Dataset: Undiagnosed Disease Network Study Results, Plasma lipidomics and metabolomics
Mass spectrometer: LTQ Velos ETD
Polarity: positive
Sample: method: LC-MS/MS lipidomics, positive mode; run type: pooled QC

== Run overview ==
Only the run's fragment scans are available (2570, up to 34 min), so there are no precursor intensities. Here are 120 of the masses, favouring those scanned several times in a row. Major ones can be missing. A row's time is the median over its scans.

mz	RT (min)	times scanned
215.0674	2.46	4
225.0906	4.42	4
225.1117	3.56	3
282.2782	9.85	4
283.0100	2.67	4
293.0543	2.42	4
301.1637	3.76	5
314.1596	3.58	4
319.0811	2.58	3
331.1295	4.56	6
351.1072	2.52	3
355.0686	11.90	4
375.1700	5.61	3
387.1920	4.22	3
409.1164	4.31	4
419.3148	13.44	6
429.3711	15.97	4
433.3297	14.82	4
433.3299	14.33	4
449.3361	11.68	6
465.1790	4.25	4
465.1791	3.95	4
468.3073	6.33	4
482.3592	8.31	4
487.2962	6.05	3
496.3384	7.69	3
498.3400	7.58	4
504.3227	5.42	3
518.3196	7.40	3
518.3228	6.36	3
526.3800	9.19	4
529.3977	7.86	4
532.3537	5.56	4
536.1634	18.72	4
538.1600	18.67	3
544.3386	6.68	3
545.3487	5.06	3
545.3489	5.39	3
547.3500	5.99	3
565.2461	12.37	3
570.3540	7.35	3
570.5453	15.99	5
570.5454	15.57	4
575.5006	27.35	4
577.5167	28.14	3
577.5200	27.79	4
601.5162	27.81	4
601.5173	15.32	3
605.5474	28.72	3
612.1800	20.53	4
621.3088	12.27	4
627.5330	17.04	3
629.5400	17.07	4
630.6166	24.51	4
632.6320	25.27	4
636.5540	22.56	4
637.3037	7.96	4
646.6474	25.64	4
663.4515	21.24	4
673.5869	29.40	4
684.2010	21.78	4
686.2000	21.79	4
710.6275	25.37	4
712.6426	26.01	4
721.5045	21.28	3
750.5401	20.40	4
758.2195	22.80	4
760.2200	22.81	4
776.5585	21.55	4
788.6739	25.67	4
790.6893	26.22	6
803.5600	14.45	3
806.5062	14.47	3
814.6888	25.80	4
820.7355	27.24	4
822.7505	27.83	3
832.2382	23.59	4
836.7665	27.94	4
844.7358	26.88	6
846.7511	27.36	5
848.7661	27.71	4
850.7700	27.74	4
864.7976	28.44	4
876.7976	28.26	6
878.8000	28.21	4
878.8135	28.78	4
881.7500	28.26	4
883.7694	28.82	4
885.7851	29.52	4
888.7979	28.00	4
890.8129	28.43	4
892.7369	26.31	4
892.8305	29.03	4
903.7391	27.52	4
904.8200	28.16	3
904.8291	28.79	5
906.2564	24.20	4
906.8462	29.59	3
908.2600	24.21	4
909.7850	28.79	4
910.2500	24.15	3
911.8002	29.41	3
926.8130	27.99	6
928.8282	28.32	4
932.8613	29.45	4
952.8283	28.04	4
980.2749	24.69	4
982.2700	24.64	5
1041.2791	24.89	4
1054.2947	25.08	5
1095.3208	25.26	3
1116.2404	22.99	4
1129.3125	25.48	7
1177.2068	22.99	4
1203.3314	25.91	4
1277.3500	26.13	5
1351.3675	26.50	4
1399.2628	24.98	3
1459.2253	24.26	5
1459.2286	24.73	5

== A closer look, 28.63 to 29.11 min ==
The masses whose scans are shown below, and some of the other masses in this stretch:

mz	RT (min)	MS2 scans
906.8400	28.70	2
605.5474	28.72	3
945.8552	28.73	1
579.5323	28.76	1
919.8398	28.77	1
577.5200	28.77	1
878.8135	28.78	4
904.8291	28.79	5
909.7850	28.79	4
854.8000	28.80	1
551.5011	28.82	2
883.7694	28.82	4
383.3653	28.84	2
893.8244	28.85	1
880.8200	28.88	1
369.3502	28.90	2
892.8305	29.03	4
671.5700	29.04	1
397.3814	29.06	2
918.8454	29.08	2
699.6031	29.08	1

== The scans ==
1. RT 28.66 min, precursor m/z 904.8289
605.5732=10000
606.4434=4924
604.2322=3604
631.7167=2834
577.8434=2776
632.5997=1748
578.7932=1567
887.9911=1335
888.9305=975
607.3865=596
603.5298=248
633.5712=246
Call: Composition C57H110NO6+; not identified further.

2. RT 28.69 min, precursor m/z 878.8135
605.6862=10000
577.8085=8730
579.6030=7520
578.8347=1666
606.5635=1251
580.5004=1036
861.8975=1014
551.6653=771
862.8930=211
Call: Best ion formula, uncertain: C55H108NO6+. A better scan would help confirm this.

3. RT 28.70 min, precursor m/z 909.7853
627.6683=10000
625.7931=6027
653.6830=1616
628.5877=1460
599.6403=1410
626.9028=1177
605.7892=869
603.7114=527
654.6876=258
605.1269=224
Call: Composition C57H106NaO6+; not identified further. A better scan would help confirm this.

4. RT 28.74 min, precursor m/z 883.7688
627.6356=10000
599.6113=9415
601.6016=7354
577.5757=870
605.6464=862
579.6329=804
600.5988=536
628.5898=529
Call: Composition C55H104NaO6+; not identified further. A better scan would help confirm this.

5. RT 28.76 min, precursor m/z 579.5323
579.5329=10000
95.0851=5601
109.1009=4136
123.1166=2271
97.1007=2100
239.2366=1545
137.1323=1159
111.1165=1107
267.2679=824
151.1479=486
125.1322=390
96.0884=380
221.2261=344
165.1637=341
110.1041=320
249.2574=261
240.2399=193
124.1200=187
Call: Best ion formula, uncertain: C37H71O4+.
Peak formulas, by exact mass:
  579.5329 C37H71O4+ (precursor)
  267.2679 C18H35O+
  249.2574 C18H33+
  239.2366 C16H31O+
  221.2261 C16H29+
  165.1637 C12H21+
  151.1479 C11H19+
  137.1323 C10H17+
  125.1322 C9H17+
  123.1166 C9H15+
  111.1165 C8H15+
  109.1009 C8H13+
  97.1007 C7H13+
  95.0851 C7H11+

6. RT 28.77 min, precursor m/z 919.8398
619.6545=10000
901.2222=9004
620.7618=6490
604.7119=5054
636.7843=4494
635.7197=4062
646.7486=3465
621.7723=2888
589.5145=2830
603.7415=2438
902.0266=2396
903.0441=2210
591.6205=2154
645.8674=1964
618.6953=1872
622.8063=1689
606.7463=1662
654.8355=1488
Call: Best ion formula, uncertain: C57H111N2O6+. This ion alone may not settle the call.

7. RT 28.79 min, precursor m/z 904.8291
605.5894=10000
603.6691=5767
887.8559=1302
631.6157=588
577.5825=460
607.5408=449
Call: Composition C57H110NO6+; not identified further. A better scan would help confirm this.

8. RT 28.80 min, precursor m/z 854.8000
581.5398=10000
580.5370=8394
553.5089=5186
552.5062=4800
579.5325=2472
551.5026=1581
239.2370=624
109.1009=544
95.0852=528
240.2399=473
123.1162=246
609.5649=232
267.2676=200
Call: Low-mass fragments fit 109.1009 C8H13+, 95.0852 C7H11+.

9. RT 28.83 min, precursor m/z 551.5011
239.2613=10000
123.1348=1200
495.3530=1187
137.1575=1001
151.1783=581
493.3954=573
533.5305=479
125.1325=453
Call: Composition C35H67O4+; not identified further. A better scan would help confirm this.

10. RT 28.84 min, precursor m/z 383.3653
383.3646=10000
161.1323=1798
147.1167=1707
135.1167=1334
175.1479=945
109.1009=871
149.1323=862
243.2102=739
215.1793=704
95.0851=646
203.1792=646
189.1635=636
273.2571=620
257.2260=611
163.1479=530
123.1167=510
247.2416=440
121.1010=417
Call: Composition C28H47+; not identified further. Confidence 1.00. Class: Steroids and steroid derivatives.
Peak formulas, by exact mass:
  383.3646 C28H47+ (precursor)
  273.2571 C20H33+ (C8H14 lost)
  257.2260 C19H29+ (C9H18 lost)
  247.2416 C18H31+ (C10H16 lost)
  243.2102 C18H27+ (C10H20 lost)
  215.1793 C16H23+ (C12H24 lost)
  203.1792 C15H23+ (C13H24 lost)
  189.1635 C14H21+ (C14H26 lost)
  175.1479 C13H19+
  163.1479 C12H19+
  161.1323 C12H17+
  149.1323 C11H17+
  147.1167 C11H15+
  135.1167 C10H15+
  123.1167 C9H15+
  121.1010 C9H13+
  109.1009 C8H13+
  95.0851 C7H11+

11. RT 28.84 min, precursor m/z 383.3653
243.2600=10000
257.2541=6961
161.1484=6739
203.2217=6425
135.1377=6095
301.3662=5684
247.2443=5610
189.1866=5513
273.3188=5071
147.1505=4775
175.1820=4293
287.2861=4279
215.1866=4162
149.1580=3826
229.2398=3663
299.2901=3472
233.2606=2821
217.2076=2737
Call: Composition C28H47+; not identified further. A better scan would help confirm this. Some main peaks are unassigned, so the spectrum may be mixed.

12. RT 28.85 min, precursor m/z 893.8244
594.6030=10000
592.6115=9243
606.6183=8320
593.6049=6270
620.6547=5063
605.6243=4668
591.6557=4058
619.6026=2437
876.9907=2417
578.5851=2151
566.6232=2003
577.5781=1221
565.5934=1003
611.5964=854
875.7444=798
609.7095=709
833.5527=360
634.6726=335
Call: Best ion formula, uncertain: C55H109N2O6+. This ion alone may not settle the call. Confidence 0.86.
Peak formulas, by exact mass:
  619.6026 C41H79O3+
  611.5964 C39H79O4+
  606.6183 C40H80NO2+
  605.6243 C41H81O2+
  591.6557 C40H83N2+
  578.5851 C38H76NO2+
  566.6232 C38H80NO+

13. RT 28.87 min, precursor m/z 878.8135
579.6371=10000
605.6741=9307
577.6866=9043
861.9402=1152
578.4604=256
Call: Best ion formula, uncertain: C55H108NO6+.

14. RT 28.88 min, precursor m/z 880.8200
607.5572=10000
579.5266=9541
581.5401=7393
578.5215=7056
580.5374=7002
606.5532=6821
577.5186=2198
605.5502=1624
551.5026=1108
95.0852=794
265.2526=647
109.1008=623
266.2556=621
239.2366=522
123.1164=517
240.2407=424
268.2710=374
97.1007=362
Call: Composition C55H108NO6+; not identified further. What was isolated is the M+2 isotope of that ion.

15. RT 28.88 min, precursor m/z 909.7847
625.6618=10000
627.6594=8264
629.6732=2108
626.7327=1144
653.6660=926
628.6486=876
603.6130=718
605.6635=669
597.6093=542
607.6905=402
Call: Composition C57H106NaO6+; not identified further. A better scan would help confirm this.

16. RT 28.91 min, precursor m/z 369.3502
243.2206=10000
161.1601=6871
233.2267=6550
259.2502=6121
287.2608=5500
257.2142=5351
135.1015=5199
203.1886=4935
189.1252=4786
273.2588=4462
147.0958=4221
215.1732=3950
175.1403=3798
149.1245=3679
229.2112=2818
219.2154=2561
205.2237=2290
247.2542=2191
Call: Best ion formula, uncertain: C27H45+. A better scan would help confirm this. Some main peaks are unassigned, so the spectrum may be mixed.

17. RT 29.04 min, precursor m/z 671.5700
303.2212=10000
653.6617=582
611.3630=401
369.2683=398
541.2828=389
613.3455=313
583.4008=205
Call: Best ion formula, uncertain: C45H76NaO2+. A better scan would help confirm this.

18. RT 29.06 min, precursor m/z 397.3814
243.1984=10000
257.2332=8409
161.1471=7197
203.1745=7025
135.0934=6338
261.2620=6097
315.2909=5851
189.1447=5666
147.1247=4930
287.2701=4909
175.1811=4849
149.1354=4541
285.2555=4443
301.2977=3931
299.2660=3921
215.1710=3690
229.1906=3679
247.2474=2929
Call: Unassigned.

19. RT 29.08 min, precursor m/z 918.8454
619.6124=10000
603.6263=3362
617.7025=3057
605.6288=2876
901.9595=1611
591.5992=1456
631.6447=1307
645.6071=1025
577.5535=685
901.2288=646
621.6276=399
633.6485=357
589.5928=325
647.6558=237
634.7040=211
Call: Best ion formula, uncertain: C58H112NO6+.

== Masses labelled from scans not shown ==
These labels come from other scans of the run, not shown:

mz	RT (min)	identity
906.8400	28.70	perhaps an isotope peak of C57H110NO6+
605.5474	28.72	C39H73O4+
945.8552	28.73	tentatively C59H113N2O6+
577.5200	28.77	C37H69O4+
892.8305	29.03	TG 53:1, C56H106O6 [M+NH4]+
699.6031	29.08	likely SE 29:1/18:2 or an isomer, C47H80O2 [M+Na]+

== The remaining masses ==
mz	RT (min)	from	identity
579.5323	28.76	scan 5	tentatively C37H71O4+
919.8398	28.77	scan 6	tentatively C57H111N2O6+
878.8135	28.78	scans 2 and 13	tentatively C55H108NO6+
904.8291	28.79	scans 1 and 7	probably C57H110NO6+
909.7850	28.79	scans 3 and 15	probably C57H106NaO6+
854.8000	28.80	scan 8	unassigned
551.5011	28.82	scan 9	probably C35H67O4+
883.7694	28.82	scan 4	probably C55H104NaO6+
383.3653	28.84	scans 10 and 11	C28H47+
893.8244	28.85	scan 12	tentatively C55H109N2O6+
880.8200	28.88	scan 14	perhaps an isotope peak of C55H108NO6+
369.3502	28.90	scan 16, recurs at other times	tentatively C27H45+ (the spectrum may be mixed) (perhaps background, or a peak's tail)
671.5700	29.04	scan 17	tentatively C45H76NaO2+
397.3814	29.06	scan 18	unassigned
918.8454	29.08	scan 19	tentatively C58H112NO6+